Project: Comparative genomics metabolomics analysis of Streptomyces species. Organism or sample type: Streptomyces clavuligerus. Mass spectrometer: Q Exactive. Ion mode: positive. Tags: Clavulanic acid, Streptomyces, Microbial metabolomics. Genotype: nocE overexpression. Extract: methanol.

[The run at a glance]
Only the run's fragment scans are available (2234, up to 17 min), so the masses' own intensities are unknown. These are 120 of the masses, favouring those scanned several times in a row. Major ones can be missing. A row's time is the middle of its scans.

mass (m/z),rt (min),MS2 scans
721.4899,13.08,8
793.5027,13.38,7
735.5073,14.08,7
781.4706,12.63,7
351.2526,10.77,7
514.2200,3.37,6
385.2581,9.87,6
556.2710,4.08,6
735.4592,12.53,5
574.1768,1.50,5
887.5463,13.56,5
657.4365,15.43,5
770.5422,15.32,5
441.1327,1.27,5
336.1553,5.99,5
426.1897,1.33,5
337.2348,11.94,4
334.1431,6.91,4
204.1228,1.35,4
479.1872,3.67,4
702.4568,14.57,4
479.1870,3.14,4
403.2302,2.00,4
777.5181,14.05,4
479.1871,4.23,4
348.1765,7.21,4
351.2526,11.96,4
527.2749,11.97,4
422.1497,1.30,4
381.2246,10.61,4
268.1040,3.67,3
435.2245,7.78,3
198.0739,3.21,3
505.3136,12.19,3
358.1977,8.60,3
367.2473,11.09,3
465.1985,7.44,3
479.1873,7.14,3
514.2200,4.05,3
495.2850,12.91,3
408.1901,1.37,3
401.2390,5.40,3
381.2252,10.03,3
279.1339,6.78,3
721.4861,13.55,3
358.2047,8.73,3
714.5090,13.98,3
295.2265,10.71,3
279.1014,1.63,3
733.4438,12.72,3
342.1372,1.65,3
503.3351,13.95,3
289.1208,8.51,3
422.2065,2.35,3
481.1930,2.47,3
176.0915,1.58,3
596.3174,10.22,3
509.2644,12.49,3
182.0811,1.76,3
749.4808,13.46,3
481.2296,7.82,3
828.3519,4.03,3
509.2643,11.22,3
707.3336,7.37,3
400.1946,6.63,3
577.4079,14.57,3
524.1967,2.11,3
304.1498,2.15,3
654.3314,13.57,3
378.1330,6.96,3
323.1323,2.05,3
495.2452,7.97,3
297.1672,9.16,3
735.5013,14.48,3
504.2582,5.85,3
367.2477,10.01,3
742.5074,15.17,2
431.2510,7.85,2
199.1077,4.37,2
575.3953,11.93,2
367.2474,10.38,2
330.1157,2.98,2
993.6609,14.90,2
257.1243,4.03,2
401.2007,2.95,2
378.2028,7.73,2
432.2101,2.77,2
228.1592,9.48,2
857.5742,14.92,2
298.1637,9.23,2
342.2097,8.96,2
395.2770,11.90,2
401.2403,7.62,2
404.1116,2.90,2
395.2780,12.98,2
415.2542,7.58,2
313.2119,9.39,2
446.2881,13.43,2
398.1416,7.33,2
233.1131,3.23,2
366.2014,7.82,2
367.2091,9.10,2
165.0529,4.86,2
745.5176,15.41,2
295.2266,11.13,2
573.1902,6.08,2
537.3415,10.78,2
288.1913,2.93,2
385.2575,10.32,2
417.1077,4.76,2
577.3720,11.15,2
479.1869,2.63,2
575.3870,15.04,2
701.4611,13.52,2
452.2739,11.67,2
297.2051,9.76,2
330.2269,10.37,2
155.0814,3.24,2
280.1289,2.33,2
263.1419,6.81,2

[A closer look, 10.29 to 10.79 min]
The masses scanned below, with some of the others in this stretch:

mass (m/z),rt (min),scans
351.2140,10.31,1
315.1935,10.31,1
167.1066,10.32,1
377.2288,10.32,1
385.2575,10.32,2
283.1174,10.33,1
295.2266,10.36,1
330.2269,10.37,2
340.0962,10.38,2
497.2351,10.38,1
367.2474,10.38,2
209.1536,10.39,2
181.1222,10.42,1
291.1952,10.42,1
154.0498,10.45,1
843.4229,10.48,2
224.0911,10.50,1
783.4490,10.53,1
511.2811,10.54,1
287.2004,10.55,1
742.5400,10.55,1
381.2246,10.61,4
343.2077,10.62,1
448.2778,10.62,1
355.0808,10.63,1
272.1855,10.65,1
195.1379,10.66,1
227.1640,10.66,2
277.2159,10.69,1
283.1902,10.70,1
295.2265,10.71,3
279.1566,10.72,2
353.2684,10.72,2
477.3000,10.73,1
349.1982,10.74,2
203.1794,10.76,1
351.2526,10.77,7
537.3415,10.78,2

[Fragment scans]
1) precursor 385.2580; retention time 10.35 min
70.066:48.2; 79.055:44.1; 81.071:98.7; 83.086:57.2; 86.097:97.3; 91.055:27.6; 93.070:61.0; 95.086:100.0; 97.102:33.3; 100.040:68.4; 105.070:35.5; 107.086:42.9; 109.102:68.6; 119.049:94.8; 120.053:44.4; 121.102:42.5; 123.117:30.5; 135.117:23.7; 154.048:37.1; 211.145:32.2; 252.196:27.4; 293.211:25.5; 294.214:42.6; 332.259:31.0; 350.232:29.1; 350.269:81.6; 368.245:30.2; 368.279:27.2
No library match. No confident formula. Fragments with one fitting formula: 135.117 C10H15+, 123.117 C9H15+, 121.102 C9H13+, 109.102 C8H13+, 107.086 C8H11+, 105.070 C8H9+, 100.040 C4H6NO2+, 97.102 C7H13+, 95.086 C7H11+, 93.070 C7H9+, 91.055 C7H7+, 86.097 C5H12N+, 83.086 C6H11+, 81.071 C6H9+, 79.055 C6H7+, 70.066 C4H8N+.

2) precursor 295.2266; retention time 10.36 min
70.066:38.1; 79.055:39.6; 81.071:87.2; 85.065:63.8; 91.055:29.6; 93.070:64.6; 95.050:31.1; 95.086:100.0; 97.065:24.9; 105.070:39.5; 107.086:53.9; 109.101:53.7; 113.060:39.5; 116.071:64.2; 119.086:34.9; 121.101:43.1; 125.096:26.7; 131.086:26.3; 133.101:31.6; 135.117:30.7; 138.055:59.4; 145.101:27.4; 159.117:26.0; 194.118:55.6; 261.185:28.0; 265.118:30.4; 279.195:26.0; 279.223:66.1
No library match. No confident formula. Fragments with one fitting formula: 135.117 C10H15+, 133.101 C10H13+, 125.096 C8H13O+, 121.101 C9H13+, 119.086 C9H11+, 113.060 C6H9O2+, 109.101 C8H13+, 107.086 C8H11+, 105.070 C8H9+, 97.065 C6H9O+, 95.086 C7H11+, 95.050 C6H7O+, 93.070 C7H9+, 91.055 C7H7+, 85.065 C5H9O+, 81.071 C6H9+, 79.055 C6H7+, 70.066 C4H8N+.

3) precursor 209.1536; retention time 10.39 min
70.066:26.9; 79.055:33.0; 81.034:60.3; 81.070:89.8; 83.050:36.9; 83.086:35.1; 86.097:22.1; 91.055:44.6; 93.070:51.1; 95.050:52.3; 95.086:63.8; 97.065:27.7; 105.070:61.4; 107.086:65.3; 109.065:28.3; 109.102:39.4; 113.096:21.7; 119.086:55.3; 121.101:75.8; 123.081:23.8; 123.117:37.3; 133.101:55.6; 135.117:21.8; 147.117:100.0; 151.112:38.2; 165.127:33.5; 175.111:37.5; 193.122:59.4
Level 4: C13H21O2+.
Peak formulas, by exact mass: 79.055 = C6H7+; 81.034 = C5H5O+; 81.070 = C6H9+; 83.050 = C5H7O+; 83.086 = C6H11+; 91.055 = C7H7+; 93.070 = C7H9+; 95.050 = C6H7O+; 95.086 = C7H11+; 97.065 = C6H9O+; 105.070 = C8H9+; 107.086 = C8H11+; 109.065 = C7H9O+; 109.102 = C8H13+; 113.096 = C7H13O+; 119.086 = C9H11+; 121.101 = C9H13+; 123.081 = C8H11O+; 123.117 = C9H15+; 133.101 = C10H13+; 135.117 = C10H15+; 147.117 = C11H15+; 151.112 = C10H15O+; 165.127 = C11H17O+; 175.111 = C12H15O+; 193.122 = C12H17O2+

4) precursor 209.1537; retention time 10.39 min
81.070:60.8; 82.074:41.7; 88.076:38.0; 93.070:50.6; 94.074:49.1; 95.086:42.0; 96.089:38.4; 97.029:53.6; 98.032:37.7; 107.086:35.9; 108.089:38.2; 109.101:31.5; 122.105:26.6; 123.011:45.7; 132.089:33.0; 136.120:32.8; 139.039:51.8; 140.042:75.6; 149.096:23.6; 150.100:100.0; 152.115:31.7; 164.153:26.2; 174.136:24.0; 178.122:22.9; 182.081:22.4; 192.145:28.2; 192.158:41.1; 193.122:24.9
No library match. No confident formula. Fragments with one fitting formula: 149.096 C10H13O+, 109.101 C8H13+, 107.086 C8H11+, 97.029 C5H5O2+, 95.086 C7H11+, 93.070 C7H9+, 81.070 C6H9+.

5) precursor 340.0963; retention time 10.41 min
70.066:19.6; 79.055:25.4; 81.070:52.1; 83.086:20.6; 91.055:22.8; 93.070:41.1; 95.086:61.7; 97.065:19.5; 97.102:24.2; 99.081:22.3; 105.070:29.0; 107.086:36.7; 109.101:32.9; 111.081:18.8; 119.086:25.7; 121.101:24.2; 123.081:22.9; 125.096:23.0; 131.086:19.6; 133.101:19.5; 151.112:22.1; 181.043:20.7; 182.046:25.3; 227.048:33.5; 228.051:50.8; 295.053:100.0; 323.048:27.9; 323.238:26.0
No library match. No confident formula. Fragments with one fitting formula: 151.112 C10H15O+, 133.101 C10H13+, 131.086 C10H11+, 125.096 C8H13O+, 123.081 C8H11O+, 121.101 C9H13+, 119.086 C9H11+, 111.081 C7H11O+, 109.101 C8H13+, 107.086 C8H11+, 105.070 C8H9+, 99.081 C6H11O+, 97.102 C7H13+, 97.065 C6H9O+, 95.086 C7H11+, 93.070 C7H9+, 91.055 C7H7+, 83.086 C6H11+, 81.070 C6H9+, 79.055 C6H7+, 70.066 C4H8N+.

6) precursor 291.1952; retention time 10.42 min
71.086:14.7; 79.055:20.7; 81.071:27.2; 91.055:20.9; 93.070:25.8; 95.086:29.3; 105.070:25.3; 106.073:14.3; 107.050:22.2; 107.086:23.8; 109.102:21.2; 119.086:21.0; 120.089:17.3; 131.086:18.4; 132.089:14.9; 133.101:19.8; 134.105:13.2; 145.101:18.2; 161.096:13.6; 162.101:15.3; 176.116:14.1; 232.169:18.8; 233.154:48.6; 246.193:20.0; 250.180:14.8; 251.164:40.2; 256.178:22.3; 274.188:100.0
Likely formula C18H26O3 ([M+H]+, ion C18H27O3+). (p = 0.84).
Peak formulas, by exact mass: 71.086 = C5H11+; 79.055 = C6H7+; 81.071 = C6H9+; 91.055 = C7H7+; 93.070 = C7H9+; 95.086 = C7H11+; 105.070 = C8H9+; 107.050 = C7H7O+; 107.086 = C8H11+; 109.102 = C8H13+; 119.086 = C9H11+; 131.086 = C10H11+; 133.101 = C10H13+; 145.101 = C11H13+; 161.096 = C11H13O+; 233.154 = C15H21O2+; 251.164 = C15H23O3+

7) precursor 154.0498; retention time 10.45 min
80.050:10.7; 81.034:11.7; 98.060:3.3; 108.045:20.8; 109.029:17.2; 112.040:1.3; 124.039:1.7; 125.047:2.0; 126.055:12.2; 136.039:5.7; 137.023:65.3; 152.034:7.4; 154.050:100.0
Likely formula C7H7NO3 ([M+H]+, ion C7H8NO3+). (p = 0.76).
Peak formulas, by exact mass: 80.050 = C5H6N+; 81.034 = C5H5O+; 98.060 = C5H8NO+; 108.045 = C6H6NO+; 109.029 = C6H5O2+; 126.055 = C6H8NO2+; 136.039 = C7H6NO2+; 137.023 = C7H5O3+; 154.050 = precursor

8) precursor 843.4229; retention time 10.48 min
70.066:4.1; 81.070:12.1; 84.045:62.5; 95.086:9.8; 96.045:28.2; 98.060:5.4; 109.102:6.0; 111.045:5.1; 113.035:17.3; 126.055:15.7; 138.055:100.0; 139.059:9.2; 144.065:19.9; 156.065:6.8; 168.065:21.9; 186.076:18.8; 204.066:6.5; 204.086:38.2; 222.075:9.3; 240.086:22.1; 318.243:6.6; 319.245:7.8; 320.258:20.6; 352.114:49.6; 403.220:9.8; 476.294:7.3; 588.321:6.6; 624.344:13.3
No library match. No confident formula. Fragments with one fitting formula: 168.065 C8H10NO3+, 156.065 C7H10NO3+, 144.065 C6H10NO3+, 138.055 C7H8NO2+, 126.055 C6H8NO2+, 113.035 C4H5N2O2+, 111.045 C6H7O2+, 109.102 C8H13+, 98.060 C5H8NO+, 96.045 C5H6NO+, 95.086 C7H11+, 84.045 C4H6NO+, 81.070 C6H9+.

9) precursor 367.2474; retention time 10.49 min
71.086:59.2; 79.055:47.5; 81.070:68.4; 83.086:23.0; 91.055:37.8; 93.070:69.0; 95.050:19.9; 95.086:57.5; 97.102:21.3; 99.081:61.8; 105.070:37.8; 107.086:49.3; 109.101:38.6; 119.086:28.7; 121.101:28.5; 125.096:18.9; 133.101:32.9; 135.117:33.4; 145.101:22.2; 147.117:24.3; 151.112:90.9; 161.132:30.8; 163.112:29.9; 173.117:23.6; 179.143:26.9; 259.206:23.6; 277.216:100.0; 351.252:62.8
Likely formula C21H34O5 ([M+H]+, ion C21H35O5+). (p = 0.76).
Peak formulas, by exact mass: 71.086 = C5H11+; 79.055 = C6H7+; 81.070 = C6H9+; 83.086 = C6H11+; 91.055 = C7H7+; 93.070 = C7H9+; 95.050 = C6H7O+; 95.086 = C7H11+; 97.102 = C7H13+; 99.081 = C6H11O+; 105.070 = C8H9+; 107.086 = C8H11+; 109.101 = C8H13+; 119.086 = C9H11+; 121.101 = C9H13+; 125.096 = C8H13O+; 133.101 = C10H13+; 135.117 = C10H15+; 145.101 = C11H13+; 147.117 = C11H15+; 151.112 = C10H15O+; 161.132 = C12H17+; 163.112 = C11H15O+; 173.117 = C9H17O3+; 179.143 = C12H19O+; 259.206 = C18H27O+; 277.216 = C18H29O2+

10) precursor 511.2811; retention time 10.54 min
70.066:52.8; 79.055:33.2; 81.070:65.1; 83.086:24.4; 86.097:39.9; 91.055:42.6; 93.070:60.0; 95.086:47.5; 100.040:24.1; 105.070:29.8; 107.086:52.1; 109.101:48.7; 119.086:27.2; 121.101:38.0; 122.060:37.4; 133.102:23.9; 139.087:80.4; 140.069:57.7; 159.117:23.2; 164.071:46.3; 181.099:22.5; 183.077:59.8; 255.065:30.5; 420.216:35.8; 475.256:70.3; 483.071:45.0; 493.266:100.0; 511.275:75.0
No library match. No confident formula. Fragments with one fitting formula: 159.117 C12H15+, 139.087 C7H11N2O+, 133.102 C10H13+, 122.060 C7H8NO+, 121.101 C9H13+, 119.086 C9H11+, 109.101 C8H13+, 107.086 C8H11+, 105.070 C8H9+, 100.040 C4H6NO2+, 95.086 C7H11+, 93.070 C7H9+, 91.055 C7H7+, 86.097 C5H12N+, 83.086 C6H11+, 81.070 C6H9+, 79.055 C6H7+, 70.066 C4H8N+.

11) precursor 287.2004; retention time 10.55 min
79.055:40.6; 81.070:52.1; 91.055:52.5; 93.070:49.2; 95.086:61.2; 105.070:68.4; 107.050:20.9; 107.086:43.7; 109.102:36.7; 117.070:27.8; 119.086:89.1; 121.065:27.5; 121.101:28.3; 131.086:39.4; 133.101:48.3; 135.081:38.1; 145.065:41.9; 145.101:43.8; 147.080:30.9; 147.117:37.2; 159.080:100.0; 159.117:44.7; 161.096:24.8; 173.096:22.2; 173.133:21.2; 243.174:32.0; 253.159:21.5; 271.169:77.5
Ion formula C19H27O2+; adduct and structure open. (p = 0.99).
Peak formulas, by exact mass: 79.055 = C6H7+; 81.070 = C6H9+; 91.055 = C7H7+; 93.070 = C7H9+; 95.086 = C7H11+; 105.070 = C8H9+; 107.050 = C7H7O+; 107.086 = C8H11+; 109.102 = C8H13+; 117.070 = C9H9+; 119.086 = C9H11+; 121.065 = C8H9O+; 121.101 = C9H13+; 131.086 = C10H11+; 133.101 = C10H13+; 135.081 = C9H11O+; 145.065 = C10H9O+; 145.101 = C11H13+; 147.080 = C10H11O+; 147.117 = C11H15+; 159.080 = C11H11O+; 159.117 = C12H15+; 161.096 = C11H13O+; 173.096 = C12H13O+; 173.133 = C13H17+; 243.174 = C17H23O+; 253.159 = C18H21O+; 271.169 = C18H23O2+

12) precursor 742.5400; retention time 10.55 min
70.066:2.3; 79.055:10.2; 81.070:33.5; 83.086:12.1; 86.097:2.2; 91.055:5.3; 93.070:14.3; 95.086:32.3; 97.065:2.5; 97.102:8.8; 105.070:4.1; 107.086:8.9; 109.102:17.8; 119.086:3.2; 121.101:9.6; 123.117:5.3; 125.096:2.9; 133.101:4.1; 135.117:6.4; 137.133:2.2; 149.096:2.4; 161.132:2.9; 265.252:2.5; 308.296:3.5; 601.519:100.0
Level 3: PE 36:3 | C41H76NO8P | [M+H]+.
Peak formulas, by exact mass: 79.055 = C6H7+; 81.070 = C6H9+; 83.086 = C6H11+; 91.055 = C7H7+; 93.070 = C7H9+; 95.086 = C7H11+; 97.102 = C7H13+; 105.070 = C8H9+; 107.086 = C8H11+; 109.102 = C8H13+; 121.101 = C9H13+; 123.117 = C9H15+; 133.101 = C10H13+; 135.117 = C10H15+; 601.519 = C39H69O4+

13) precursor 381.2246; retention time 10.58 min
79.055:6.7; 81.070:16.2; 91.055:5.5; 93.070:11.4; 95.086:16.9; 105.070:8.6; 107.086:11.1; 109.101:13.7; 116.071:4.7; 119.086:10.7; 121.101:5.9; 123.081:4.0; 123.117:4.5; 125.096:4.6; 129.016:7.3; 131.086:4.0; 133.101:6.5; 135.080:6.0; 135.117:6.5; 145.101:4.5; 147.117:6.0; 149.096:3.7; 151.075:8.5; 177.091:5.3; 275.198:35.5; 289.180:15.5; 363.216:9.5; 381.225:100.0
Best ion formula, uncertain: C19H34NaO6+. Another ion of the same compound would help confirm this. (p = 0.79).
Peak formulas, by exact mass: 79.055 = C6H7+; 81.070 = C6H9+; 91.055 = C7H7+; 93.070 = C7H9+; 95.086 = C7H11+; 105.070 = C8H9+; 107.086 = C8H11+; 109.101 = C8H13+; 119.086 = C9H11+; 121.101 = C9H13+; 123.081 = C8H11O+; 123.117 = C9H15+; 125.096 = C8H13O+; 129.016 = C3H6NaO4+; 131.086 = C10H11+; 133.101 = C10H13+; 135.080 = C9H11O+; 135.117 = C10H15+; 145.101 = C11H13+; 147.117 = C11H15+; 149.096 = C10H13O+; 151.075 = C9H11O2+; 177.091 = C11H13O2+; 275.198 = C16H28NaO2+; 289.180 = C18H25O3+; 363.216 = C19H32NaO5+; 381.225 = precursor

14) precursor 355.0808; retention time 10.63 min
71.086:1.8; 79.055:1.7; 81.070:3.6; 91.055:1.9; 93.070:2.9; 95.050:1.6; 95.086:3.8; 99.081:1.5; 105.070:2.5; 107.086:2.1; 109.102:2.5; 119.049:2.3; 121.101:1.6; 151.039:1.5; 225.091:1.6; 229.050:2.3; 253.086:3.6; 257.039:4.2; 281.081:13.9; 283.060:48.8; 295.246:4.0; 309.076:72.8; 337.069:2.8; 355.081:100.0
Likely formula C19H14O7 ([M+H]+, ion C19H15O7+). (p = 0.94).
Peak formulas, by exact mass: 253.086 = C16H13O3+; 281.081 = C17H13O4+; 283.060 = C16H11O5+; 309.076 = C18H13O5+; 355.081 = precursor

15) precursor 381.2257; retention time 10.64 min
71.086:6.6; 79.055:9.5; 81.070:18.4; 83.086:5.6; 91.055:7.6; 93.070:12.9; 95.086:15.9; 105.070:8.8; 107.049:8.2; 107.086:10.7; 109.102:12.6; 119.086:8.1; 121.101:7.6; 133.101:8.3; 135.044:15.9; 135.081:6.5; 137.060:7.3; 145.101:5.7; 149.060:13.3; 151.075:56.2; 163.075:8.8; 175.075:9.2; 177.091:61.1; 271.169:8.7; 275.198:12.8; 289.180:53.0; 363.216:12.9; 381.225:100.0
Best ion formula, uncertain: C19H34NaO6+. A better scan would help confirm this. (p = 0.69).
Peak formulas, by exact mass: 71.086 = C5H11+; 79.055 = C6H7+; 81.070 = C6H9+; 83.086 = C6H11+; 91.055 = C7H7+; 93.070 = C7H9+; 95.086 = C7H11+; 105.070 = C8H9+; 107.049 = C7H7O+; 107.086 = C8H11+; 109.102 = C8H13+; 119.086 = C9H11+; 121.101 = C9H13+; 133.101 = C10H13+; 135.044 = C8H7O2+; 135.081 = C9H11O+; 137.060 = C8H9O2+; 145.101 = C11H13+; 149.060 = C9H9O2+; 151.075 = C9H11O2+; 163.075 = C10H11O2+; 175.075 = C11H11O2+; 177.091 = C11H13O2+; 271.169 = C18H23O2+; 275.198 = C16H28NaO2+; 289.180 = C18H25O3+; 363.216 = C19H32NaO5+; 381.225 = precursor

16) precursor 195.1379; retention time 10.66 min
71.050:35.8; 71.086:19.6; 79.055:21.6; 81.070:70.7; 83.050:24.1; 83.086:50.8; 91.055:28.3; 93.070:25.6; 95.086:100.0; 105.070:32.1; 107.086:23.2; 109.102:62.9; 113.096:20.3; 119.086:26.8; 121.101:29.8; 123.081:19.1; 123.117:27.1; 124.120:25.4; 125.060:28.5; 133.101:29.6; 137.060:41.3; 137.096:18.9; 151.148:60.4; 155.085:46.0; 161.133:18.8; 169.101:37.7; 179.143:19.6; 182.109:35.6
Ion formula C12H19O2+; adduct and structure open. (p = 1.00).
Peak formulas, by exact mass: 71.050 = C4H7O+; 71.086 = C5H11+; 79.055 = C6H7+; 81.070 = C6H9+; 83.050 = C5H7O+; 83.086 = C6H11+; 91.055 = C7H7+; 93.070 = C7H9+; 95.086 = C7H11+; 105.070 = C8H9+; 107.086 = C8H11+; 109.102 = C8H13+; 113.096 = C7H13O+; 119.086 = C9H11+; 121.101 = C9H13+; 123.081 = C8H11O+; 123.117 = C9H15+; 125.060 = C7H9O2+; 133.101 = C10H13+; 137.060 = C8H9O2+; 137.096 = C9H13O+; 151.148 = C11H19+

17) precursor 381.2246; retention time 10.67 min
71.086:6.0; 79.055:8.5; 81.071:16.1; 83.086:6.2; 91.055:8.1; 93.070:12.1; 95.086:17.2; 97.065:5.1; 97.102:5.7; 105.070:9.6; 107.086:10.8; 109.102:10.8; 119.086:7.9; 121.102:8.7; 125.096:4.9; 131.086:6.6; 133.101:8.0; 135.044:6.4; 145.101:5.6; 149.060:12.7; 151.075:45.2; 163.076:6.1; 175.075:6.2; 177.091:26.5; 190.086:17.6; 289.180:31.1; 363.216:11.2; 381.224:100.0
Likely formula C19H34O6 ([M+Na]+, ion C19H34NaO6+). A better scan would help confirm this. (p = 0.71).
Peak formulas, by exact mass: 71.086 = C5H11+; 79.055 = C6H7+; 81.071 = C6H9+; 83.086 = C6H11+; 91.055 = C7H7+; 93.070 = C7H9+; 95.086 = C7H11+; 97.065 = C6H9O+; 97.102 = C7H13+; 105.070 = C8H9+; 107.086 = C8H11+; 109.102 = C8H13+; 119.086 = C9H11+; 121.102 = C9H13+; 125.096 = C8H13O+; 131.086 = C10H11+; 133.101 = C10H13+; 135.044 = C8H7O2+; 145.101 = C11H13+; 149.060 = C9H9O2+; 151.075 = C9H11O2+; 163.076 = C10H11O2+; 175.075 = C11H11O2+; 177.091 = C11H13O2+; 289.180 = C18H25O3+; 363.216 = C19H32NaO5+; 381.224 = precursor

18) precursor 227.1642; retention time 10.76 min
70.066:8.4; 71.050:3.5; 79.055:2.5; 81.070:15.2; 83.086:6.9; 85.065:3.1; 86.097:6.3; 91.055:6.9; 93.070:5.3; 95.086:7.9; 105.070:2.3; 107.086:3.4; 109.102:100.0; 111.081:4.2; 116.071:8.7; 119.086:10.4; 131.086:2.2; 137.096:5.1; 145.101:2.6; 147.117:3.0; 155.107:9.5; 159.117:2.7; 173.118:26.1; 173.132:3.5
Likely formula C13H22O3 ([M+H]+, ion C13H23O3+). (p = 0.82).
Peak formulas, by exact mass: 81.070 = C6H9+; 83.086 = C6H11+; 91.055 = C7H7+; 93.070 = C7H9+; 95.086 = C7H11+; 109.102 = C8H13+; 111.081 = C7H11O+; 119.086 = C9H11+; 137.096 = C9H13O+; 155.107 = C9H15O2+; 173.118 = C9H17O3+

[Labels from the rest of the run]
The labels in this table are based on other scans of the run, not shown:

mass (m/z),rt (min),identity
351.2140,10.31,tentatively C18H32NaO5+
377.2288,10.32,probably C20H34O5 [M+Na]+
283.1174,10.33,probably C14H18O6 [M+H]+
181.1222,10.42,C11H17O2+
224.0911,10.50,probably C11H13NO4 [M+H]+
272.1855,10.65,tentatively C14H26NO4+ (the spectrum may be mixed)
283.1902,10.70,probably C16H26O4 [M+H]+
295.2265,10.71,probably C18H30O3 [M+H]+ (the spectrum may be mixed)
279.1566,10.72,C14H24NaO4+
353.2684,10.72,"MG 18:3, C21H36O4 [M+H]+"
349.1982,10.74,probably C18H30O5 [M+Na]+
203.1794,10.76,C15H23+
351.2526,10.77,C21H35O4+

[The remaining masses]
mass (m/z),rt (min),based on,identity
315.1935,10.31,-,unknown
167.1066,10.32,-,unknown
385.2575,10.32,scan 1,unknown
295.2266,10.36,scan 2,unknown
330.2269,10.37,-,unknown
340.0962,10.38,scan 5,unknown
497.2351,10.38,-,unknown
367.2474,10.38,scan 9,probably C21H34O5 [M+H]+
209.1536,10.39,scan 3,C13H21O2+
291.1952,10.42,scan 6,probably C18H26O3 [M+H]+
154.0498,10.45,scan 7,probably C7H7NO3 [M+H]+
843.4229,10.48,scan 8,unknown
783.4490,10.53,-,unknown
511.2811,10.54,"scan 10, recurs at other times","unknown (perhaps background, or a peak's tail)"
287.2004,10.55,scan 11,C19H27O2+
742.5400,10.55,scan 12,"PE 36:3, C41H76NO8P [M+H]+"
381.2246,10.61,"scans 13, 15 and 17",probably C19H34O6 [M+Na]+
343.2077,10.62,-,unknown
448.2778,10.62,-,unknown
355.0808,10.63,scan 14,probably C19H14O7 [M+H]+
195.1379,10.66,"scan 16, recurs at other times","C12H19O2+ (perhaps background, or a peak's tail)"
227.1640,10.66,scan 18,probably C13H22O3 [M+H]+
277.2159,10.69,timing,probably [M+H-H2O]+ of the molecule that gives 295.2265 (C18H30O3)
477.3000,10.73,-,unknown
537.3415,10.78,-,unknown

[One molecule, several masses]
- At 10.71 min, 2 masses probably come from one molecule, C18H30O3: 295.2265 [M+H]+ and 277.2159 [M+H-H2O]+.